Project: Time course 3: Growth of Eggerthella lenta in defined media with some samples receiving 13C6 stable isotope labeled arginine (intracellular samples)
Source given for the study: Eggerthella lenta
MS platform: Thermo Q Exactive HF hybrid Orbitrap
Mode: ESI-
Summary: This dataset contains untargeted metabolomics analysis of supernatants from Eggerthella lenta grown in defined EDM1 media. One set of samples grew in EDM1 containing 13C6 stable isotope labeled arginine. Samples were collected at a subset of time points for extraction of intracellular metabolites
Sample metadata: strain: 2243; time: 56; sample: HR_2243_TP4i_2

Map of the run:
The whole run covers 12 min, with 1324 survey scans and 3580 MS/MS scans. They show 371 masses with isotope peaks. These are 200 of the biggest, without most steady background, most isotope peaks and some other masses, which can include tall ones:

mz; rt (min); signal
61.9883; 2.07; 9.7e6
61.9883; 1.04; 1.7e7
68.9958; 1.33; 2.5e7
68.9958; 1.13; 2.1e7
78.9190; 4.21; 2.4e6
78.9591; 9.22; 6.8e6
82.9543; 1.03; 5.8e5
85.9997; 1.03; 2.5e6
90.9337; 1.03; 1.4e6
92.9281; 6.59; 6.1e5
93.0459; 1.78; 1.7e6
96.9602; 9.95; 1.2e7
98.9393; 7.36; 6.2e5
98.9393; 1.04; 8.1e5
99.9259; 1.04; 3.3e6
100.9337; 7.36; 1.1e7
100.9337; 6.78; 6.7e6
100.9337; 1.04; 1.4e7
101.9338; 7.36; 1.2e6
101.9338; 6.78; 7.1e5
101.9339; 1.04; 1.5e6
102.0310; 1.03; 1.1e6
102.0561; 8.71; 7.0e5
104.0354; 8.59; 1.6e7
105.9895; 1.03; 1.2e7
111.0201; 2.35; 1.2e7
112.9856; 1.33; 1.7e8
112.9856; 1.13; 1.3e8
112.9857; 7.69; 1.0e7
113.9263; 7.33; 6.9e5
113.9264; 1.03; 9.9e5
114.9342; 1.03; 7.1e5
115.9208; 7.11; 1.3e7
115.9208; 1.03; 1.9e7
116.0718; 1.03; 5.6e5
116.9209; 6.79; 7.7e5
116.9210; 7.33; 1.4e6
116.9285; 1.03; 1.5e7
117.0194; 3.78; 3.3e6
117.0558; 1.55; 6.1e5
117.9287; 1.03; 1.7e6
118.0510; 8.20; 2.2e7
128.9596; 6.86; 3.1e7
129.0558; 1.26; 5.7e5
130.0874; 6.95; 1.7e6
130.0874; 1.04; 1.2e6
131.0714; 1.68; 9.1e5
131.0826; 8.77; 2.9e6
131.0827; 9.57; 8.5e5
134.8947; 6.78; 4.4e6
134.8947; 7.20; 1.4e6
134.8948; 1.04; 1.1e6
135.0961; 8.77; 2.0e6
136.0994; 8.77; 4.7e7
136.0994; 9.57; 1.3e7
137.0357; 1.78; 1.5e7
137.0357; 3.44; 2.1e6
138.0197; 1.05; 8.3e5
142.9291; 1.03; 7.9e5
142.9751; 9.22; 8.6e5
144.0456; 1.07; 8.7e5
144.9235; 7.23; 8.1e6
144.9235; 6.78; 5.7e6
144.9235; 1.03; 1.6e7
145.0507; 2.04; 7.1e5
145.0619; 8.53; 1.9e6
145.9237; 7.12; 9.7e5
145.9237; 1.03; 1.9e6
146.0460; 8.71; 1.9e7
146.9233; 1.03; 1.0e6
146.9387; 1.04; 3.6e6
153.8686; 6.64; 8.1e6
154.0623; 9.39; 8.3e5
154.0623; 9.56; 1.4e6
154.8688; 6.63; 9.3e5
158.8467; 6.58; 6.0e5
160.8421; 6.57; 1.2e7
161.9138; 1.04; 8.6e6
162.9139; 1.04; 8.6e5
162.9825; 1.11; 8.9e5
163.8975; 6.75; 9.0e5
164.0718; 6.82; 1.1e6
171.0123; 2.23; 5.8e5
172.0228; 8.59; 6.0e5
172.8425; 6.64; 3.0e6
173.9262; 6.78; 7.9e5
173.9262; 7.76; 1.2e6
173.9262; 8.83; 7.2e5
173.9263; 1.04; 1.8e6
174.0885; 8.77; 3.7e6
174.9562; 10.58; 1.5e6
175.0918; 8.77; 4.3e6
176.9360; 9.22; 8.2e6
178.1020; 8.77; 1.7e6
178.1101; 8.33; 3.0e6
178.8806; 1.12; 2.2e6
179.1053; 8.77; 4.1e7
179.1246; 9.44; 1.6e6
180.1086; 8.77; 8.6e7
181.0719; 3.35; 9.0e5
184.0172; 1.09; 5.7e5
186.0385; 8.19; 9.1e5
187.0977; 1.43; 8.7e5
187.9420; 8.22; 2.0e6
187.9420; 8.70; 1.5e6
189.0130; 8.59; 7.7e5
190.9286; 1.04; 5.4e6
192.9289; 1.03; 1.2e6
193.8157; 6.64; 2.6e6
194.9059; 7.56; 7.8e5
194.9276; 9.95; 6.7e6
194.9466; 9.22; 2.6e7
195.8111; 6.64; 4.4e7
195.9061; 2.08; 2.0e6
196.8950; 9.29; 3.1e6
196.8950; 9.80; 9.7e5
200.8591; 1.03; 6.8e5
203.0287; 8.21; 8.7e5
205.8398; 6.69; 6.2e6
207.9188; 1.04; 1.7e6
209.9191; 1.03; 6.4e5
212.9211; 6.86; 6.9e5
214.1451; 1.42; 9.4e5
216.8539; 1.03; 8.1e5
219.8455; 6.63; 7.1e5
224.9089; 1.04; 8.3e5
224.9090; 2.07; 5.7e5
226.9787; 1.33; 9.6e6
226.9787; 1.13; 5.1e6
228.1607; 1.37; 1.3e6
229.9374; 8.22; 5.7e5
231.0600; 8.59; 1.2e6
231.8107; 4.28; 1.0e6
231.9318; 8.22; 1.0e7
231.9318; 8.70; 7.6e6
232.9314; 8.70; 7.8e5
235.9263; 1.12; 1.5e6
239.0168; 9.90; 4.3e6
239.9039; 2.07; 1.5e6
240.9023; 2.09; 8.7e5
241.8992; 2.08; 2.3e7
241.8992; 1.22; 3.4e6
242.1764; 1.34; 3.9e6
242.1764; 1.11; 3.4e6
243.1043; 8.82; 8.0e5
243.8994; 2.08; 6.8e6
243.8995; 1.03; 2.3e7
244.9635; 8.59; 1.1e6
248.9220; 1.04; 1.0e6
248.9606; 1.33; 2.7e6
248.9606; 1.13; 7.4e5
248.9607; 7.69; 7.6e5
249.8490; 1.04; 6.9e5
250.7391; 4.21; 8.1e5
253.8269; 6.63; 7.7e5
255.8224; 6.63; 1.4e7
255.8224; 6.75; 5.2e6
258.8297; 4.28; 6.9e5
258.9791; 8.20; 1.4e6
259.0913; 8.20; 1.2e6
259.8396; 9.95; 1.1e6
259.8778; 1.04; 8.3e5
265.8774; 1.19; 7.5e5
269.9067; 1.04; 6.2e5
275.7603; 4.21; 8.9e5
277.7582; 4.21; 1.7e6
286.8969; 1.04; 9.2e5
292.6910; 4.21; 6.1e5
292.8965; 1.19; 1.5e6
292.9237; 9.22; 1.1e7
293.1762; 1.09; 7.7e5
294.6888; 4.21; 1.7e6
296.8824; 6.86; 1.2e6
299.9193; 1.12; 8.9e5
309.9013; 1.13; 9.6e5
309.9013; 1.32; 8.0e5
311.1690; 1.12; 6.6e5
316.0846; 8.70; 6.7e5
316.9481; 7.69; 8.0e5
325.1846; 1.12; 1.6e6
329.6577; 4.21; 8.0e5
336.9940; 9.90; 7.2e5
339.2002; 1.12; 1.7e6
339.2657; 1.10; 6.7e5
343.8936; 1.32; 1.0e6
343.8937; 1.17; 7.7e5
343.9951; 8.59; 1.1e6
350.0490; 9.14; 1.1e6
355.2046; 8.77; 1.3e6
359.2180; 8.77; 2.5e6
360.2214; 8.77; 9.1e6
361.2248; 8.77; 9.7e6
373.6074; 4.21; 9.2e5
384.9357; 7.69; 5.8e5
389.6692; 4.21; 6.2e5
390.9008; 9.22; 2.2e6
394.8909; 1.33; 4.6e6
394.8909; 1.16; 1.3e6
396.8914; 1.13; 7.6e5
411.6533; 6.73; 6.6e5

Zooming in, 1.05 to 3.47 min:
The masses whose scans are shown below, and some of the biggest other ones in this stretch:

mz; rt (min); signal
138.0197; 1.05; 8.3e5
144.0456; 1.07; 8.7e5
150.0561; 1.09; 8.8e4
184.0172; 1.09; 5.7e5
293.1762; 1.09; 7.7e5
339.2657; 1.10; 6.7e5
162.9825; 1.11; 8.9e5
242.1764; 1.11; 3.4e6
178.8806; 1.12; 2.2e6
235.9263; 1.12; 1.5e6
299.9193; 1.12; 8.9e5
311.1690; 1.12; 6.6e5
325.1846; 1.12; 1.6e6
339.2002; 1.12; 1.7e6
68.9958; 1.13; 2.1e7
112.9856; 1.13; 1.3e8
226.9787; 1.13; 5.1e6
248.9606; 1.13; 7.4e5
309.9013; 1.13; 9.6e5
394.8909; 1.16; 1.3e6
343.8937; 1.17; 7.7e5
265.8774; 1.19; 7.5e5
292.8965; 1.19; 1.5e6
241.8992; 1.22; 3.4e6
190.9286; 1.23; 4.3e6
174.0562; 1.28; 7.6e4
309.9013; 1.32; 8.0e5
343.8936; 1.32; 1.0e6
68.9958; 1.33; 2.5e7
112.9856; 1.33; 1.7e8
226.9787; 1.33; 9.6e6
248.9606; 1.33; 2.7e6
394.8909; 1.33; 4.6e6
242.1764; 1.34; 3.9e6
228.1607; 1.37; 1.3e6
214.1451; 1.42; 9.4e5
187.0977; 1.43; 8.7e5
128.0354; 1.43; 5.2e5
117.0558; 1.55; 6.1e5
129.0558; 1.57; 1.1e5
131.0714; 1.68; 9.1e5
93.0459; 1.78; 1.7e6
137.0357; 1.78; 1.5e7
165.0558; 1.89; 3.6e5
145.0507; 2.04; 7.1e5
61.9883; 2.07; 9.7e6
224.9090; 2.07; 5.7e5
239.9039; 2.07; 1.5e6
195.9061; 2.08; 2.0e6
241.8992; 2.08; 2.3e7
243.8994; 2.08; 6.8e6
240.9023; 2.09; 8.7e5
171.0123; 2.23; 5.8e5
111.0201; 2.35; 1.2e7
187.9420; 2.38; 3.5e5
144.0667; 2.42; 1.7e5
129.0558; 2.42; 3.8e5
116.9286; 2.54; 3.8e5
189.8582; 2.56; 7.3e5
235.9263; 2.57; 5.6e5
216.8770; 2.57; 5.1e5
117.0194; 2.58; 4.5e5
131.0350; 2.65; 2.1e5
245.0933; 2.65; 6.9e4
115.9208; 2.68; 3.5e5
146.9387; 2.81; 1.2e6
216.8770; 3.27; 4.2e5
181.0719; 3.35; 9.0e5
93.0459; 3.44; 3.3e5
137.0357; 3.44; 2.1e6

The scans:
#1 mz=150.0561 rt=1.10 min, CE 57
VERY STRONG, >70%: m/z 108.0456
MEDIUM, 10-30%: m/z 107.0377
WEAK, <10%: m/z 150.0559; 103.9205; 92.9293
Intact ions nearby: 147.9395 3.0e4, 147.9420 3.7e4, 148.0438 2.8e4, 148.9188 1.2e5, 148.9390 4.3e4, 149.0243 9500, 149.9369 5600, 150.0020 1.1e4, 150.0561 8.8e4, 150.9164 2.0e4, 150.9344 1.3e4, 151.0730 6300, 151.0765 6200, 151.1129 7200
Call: [M-H]- of C8H9NO2; best candidate, uncertain: 2-Acetamidophenol, CC(=O)Nc1ccccc1O. Estimated probability 0.52.
Assigned peaks:
150.0559 precursor
108.0456 C6H6NO- (C2H2O lost)
107.0377 C6H5NO-•
Ranked candidates for C8H9NO2 [M-H]-:
2-Acetamidophenol, CC(=O)Nc1ccccc1O (0.52)
not listed (0.48)

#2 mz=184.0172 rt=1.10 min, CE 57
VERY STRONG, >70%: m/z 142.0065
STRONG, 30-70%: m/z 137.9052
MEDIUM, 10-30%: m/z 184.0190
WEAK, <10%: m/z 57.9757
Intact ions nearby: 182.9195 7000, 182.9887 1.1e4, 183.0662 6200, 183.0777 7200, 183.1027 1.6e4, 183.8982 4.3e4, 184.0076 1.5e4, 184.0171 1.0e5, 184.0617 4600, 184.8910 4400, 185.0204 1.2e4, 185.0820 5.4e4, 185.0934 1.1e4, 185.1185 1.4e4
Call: Ion formula probably C8H7ClNO2-. Estimated probability 0.51.
Assigned peaks:
184.0190 precursor
142.0065 C6H5ClNO- (C2H2O lost)
Ranked candidates for C8H8ClNO2 [M-H]-:
2-acetamido-4-chlorophenol, CC(=O)Nc1cc(Cl)ccc1O (0.20)
N-(4-Chloro-2-hydroxyphenyl)acetamide, CC(=O)Nc1ccc(Cl)cc1O (0.05)
not listed (0.75)

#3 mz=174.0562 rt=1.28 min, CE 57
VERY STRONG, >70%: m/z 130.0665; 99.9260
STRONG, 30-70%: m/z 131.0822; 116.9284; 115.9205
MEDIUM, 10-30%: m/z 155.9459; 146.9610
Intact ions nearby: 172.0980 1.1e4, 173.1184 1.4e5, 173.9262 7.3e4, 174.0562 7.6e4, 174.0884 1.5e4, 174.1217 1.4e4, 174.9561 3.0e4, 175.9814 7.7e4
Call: Ion C10H8NO2-, likely [M-H]- of C10H9NO2; structure open. Some main peaks are unassigned, so the spectrum may be mixed. The spectrum may be mixed.

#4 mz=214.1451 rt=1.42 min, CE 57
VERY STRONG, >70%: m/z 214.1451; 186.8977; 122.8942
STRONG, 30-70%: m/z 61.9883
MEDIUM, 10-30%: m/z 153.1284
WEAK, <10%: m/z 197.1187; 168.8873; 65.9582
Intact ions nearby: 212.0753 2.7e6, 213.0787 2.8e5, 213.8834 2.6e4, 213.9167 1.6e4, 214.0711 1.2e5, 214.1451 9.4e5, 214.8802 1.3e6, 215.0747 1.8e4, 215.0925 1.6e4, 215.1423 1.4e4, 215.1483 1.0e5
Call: Ion formula probably C11H20NO3-. Some main peaks are unassigned, so the spectrum may be mixed. The spectrum may be mixed.

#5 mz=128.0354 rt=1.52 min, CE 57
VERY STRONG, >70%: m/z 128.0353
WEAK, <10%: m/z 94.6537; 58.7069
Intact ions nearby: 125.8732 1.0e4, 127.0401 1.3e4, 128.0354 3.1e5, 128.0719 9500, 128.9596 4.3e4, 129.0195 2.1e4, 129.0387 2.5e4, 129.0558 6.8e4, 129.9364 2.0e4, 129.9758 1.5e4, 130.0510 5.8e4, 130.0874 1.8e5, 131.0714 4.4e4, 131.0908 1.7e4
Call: Ion formula probably C5H6NO3-. This scan alone may not settle the call.

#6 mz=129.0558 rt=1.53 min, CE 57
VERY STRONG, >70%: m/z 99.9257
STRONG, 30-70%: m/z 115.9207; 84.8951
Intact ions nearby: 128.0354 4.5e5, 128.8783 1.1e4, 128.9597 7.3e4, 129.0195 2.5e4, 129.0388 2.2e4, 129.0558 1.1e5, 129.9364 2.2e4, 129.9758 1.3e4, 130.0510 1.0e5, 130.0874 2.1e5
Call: Ion formula probably C6H9O3-. Some main peaks are unassigned, so the spectrum may be mixed. The spectrum may be mixed.

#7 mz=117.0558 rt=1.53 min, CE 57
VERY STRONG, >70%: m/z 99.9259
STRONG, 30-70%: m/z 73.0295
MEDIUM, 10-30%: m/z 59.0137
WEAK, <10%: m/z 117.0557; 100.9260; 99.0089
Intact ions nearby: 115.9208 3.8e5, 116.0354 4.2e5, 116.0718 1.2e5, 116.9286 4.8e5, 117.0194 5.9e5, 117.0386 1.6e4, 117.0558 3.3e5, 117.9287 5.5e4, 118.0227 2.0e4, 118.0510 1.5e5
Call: Ion formula probably C5H9O3-. This scan alone may not settle the call. The spectrum may be mixed.

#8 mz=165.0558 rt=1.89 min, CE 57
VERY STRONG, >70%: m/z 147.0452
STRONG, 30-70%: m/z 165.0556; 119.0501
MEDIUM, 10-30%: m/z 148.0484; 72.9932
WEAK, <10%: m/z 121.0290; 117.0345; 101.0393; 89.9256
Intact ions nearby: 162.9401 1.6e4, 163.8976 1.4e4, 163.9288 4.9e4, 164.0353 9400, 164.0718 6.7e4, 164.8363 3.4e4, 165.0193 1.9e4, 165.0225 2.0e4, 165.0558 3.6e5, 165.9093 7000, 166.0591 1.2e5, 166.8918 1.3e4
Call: Precursor loses H2O to 147.0452, CH2O2 to 119.0501. No confident formula. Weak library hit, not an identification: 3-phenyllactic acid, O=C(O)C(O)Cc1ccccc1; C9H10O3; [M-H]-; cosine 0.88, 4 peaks.

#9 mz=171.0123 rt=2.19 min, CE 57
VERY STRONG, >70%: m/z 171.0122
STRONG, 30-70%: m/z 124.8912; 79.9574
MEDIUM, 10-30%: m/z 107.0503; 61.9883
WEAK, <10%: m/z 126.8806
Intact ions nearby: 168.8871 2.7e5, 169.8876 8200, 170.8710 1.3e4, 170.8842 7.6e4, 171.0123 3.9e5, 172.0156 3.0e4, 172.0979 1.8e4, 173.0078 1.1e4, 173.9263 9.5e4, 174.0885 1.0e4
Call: Composition C7H7O3S-; not identified further. Estimated probability 1.00. Class: Benzene and substituted derivatives.
Assigned peaks:
171.0122 precursor
107.0503 C7H7O- (O2S lost)

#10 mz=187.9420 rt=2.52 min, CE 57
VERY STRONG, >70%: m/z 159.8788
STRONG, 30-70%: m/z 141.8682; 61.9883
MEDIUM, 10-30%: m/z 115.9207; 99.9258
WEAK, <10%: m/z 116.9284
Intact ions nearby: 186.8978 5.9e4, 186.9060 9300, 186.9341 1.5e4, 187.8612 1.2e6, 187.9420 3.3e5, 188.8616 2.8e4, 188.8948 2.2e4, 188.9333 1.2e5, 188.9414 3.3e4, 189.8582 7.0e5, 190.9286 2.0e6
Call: Likely inorganic or metal-containing ion. Estimated probability 0.80. The spectrum may be mixed.

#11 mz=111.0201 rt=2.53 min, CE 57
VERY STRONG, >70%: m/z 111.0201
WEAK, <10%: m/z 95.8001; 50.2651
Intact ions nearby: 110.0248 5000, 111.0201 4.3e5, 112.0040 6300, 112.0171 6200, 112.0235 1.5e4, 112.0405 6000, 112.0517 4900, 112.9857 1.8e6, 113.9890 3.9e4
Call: Ion formula probably C4H3N2O2-. This scan alone may not settle the call.

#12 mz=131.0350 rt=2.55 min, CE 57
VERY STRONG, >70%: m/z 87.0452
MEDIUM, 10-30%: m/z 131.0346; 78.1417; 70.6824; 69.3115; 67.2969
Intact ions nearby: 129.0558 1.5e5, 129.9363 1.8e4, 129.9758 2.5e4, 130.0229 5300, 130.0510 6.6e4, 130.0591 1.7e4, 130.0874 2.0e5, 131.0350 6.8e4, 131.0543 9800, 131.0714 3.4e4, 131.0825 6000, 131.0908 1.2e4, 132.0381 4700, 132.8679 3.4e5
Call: Ion C5H7O4-, likely [M-H]- of C5H8O4; structure open. This scan alone may not settle the call. Estimated probability 0.88.
Assigned peaks:
131.0346 precursor
87.0452 C4H7O2- (CO2 lost)
Ranked candidates for C5H8O4 [M-H]-:
2-hydroxy-2-methyl-3-oxobutanoic acid, CC(=O)C(C)(O)C(=O)O (0.06)
5-hydroxy-3-oxopentanoic acid, O=C(O)CC(=O)CCO (0.05)
Dimethylmalonic acid, CC(C)(C(=O)O)C(=O)O (0.05)
not listed (0.84)

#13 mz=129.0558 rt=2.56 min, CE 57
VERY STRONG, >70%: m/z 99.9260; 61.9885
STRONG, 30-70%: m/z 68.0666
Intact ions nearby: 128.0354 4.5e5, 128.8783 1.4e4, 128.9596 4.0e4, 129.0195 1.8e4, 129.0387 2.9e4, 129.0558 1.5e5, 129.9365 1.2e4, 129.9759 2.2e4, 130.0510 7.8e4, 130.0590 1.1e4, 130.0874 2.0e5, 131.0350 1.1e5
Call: Composition C6H9O3-; not identified further. This scan alone may not settle the call. Some main peaks are unassigned, so the spectrum may be mixed.

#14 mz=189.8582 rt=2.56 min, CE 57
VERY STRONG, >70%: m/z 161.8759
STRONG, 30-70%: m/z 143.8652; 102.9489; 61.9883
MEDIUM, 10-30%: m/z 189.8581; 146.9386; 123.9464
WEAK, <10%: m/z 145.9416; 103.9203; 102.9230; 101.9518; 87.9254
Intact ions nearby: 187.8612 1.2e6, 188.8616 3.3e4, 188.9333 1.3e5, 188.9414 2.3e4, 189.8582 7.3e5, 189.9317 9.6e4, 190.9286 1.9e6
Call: Likely inorganic or metal-containing ion. Estimated probability 0.80.

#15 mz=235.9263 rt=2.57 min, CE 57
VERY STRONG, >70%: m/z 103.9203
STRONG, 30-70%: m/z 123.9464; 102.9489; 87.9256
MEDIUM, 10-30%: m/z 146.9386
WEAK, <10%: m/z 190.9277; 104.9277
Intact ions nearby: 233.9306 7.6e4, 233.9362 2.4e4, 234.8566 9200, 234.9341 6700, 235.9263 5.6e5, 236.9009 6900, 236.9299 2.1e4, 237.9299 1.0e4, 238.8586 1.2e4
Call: Likely inorganic or metal-containing ion. Estimated probability 0.80.

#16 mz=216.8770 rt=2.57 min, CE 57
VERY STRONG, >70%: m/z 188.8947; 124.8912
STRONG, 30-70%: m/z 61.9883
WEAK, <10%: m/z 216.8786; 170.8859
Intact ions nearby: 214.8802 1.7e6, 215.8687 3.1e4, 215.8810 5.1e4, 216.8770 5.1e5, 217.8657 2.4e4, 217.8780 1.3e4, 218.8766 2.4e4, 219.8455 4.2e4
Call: Likely inorganic or metal-containing ion. Estimated probability 0.80.

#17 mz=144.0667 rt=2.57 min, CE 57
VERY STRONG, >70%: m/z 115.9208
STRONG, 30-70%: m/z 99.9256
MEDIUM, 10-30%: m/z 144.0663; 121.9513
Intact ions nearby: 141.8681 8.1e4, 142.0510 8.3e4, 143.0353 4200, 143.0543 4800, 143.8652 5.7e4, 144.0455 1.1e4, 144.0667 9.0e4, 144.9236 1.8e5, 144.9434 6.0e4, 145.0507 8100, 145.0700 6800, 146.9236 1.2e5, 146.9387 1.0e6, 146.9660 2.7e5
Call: Composition C6H10NO3-; not identified further. This scan alone may not settle the call. Some main peaks are unassigned, so the spectrum may be mixed.

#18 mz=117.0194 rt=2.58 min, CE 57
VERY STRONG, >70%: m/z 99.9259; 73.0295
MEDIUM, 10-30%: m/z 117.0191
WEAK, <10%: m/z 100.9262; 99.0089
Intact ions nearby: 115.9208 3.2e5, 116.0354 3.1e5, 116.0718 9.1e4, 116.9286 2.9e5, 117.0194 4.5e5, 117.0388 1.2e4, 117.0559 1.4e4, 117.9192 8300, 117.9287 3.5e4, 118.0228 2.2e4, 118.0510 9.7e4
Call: [M-H]- of C4H6O4, probably Succinic acid, O=C(O)CCC(=O)O.

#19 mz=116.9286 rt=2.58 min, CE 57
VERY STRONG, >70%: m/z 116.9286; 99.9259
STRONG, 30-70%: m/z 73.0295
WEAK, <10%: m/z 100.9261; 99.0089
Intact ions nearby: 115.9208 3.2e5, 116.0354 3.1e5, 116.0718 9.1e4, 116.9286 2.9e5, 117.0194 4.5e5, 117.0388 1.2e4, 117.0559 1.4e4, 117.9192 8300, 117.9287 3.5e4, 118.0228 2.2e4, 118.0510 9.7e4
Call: No confident formula. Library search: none. The spectrum may be mixed.

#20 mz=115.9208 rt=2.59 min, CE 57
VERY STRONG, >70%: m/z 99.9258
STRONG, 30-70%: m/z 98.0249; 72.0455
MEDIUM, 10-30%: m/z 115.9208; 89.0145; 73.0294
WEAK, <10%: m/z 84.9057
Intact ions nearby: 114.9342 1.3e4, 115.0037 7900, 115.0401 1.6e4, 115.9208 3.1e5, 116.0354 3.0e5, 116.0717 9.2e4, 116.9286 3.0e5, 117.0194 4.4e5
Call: No confident formula. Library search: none. The spectrum may be mixed.

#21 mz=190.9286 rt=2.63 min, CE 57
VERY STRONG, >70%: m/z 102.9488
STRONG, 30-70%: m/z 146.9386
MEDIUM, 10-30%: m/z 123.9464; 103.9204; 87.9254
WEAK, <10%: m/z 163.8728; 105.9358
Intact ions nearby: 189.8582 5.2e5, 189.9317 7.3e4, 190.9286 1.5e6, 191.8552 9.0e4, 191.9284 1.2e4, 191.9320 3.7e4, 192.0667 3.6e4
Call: Likely inorganic or metal-containing ion. Estimated probability 0.80.

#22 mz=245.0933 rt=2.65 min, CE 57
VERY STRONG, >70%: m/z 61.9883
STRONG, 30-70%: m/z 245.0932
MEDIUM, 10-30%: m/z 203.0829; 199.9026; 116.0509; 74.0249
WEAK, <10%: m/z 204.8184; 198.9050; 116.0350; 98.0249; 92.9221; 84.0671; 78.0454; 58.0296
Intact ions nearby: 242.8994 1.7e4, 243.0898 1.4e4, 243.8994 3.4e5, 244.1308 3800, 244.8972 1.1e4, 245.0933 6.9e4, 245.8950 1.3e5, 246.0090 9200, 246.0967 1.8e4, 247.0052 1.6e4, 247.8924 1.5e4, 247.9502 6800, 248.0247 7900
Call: Ion formula probably C13H13N2O3-. The call may need more than this one scan. Estimated probability 0.79.
Assigned peaks:
245.0932 precursor
203.0829 C11H11N2O2- (C2H2O lost)
116.0509 C8H6N-
116.0350 C4H6NO3-
98.0249 C4H4NO2-
74.0249 C2H4NO2-
58.0296 C2H4NO-

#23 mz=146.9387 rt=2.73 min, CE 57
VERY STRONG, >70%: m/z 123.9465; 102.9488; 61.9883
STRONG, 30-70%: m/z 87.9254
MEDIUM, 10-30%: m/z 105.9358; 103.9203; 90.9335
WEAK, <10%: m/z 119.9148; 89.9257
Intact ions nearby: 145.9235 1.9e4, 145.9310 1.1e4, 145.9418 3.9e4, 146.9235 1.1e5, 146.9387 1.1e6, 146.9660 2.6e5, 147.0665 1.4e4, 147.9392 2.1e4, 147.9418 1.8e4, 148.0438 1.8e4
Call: Likely inorganic or metal-containing ion. Estimated probability 0.80.

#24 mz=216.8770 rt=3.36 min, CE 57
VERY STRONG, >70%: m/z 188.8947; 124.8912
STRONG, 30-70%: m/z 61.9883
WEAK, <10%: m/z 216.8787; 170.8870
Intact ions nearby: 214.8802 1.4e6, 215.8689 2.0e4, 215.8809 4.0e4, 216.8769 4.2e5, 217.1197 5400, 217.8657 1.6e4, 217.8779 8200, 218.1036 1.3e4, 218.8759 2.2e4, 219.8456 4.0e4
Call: Likely inorganic or metal-containing ion. Estimated probability 0.80.

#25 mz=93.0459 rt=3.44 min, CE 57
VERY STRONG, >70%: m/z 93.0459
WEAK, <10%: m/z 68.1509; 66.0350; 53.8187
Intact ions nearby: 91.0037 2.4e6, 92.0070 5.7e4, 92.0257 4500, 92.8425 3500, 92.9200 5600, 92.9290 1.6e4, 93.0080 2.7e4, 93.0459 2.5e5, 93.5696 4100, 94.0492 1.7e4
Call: Composition C5H5N2-; not identified further. May be an in-source fragment. Estimated probability 0.98.
Assigned peaks:
93.0459 precursor
66.0350 C4H4N- (HCN lost)

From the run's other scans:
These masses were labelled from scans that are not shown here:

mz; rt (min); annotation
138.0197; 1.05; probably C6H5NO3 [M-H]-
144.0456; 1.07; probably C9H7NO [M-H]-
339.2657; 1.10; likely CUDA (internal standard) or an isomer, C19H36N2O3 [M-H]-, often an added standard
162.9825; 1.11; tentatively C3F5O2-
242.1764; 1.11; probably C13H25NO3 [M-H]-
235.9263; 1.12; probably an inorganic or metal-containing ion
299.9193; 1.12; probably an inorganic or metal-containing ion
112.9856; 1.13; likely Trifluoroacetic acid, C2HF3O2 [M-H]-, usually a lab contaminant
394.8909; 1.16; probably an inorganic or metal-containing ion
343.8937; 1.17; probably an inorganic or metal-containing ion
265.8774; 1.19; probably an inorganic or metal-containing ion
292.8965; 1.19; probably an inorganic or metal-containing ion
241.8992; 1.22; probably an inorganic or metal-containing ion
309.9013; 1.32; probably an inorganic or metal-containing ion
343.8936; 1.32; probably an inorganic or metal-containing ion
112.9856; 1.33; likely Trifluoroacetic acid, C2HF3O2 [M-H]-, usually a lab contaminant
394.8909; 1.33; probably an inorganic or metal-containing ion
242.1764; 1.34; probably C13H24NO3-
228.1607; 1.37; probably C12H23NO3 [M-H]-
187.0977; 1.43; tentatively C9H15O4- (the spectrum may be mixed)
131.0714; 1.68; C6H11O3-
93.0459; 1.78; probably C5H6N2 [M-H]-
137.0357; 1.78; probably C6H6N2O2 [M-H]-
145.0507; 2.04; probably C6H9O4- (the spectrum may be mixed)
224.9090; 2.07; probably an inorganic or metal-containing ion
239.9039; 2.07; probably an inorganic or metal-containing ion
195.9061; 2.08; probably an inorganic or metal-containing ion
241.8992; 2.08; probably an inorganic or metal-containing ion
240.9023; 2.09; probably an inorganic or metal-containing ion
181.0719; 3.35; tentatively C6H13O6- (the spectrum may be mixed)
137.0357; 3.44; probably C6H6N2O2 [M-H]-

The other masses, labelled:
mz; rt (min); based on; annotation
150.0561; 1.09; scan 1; tentatively 2-Acetamidophenol, C8H9NO2 [M-H]-
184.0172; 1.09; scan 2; tentatively C8H7ClNO2-
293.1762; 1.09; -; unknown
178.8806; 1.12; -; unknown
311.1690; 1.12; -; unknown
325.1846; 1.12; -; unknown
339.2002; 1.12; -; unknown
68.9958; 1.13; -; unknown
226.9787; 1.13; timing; probably [2M-H]- of the molecule that gives 112.9856 (likely Trifluoroacetic acid), usually a lab contaminant
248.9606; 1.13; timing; probably [2M+Na-2H]- of the molecule that gives 112.9856 (likely Trifluoroacetic acid), usually a lab contaminant
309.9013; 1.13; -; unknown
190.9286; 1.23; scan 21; probably an inorganic or metal-containing ion
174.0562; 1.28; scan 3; probably C10H9NO2 [M-H]- (the spectrum may be mixed)
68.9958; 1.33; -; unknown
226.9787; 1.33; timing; probably [2M-H]- of the molecule that gives 112.9856 (likely Trifluoroacetic acid), usually a lab contaminant
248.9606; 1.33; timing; probably [2M+Na-2H]- of the molecule that gives 112.9856 (likely Trifluoroacetic acid), usually a lab contaminant
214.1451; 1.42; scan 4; tentatively C11H20NO3- (the spectrum may be mixed)
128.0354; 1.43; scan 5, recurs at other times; tentatively C5H6NO3- (perhaps background, or a peak's tail)
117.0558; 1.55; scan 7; tentatively C5H9O3- (the spectrum may be mixed)
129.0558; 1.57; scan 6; tentatively C6H9O3- (the spectrum may be mixed)
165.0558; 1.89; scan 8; unknown
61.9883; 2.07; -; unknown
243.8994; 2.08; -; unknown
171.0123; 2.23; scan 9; C7H7O3S-
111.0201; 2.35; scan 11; tentatively C4H3N2O2-
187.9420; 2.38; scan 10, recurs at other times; probably an inorganic or metal-containing ion (perhaps background, or a peak's tail)
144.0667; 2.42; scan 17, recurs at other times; probably C6H10NO3- (the spectrum may be mixed) (perhaps background, or a peak's tail)
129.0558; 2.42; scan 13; probably C6H9O3- (the spectrum may be mixed)
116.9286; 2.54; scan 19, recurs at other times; unknown (perhaps background, or a peak's tail)
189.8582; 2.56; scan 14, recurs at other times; probably an inorganic or metal-containing ion (perhaps background, or a peak's tail)
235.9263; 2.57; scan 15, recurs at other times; probably an inorganic or metal-containing ion (perhaps background, or a peak's tail)
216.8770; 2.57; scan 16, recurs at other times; probably an inorganic or metal-containing ion (perhaps background, or a peak's tail)
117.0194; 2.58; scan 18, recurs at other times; likely Succinic acid, C4H6O4 [M-H]- (perhaps background, or a peak's tail)
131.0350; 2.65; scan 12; probably C5H8O4 [M-H]-
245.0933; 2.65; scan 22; tentatively C13H13N2O3-
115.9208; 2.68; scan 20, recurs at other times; unknown (perhaps background, or a peak's tail)
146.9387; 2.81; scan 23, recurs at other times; probably an inorganic or metal-containing ion (perhaps background, or a peak's tail)
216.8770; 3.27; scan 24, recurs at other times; probably an inorganic or metal-containing ion (perhaps background, or a peak's tail)
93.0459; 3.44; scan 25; probably C5H5N2-

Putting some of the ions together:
- At 1.13 min, 3 masses probably come from one molecule, likely Trifluoroacetic acid (C2HF3O2), usually a lab contaminant: 112.9856 [M-H]-, 226.9787 [2M-H]- and 248.9606 [2M+Na-2H]-.
- At 1.33 min, 3 masses probably come from one molecule, likely Trifluoroacetic acid (C2HF3O2), usually a lab contaminant: 112.9856 [M-H]-, 226.9787 [2M-H]- and 248.9606 [2M+Na-2H]-.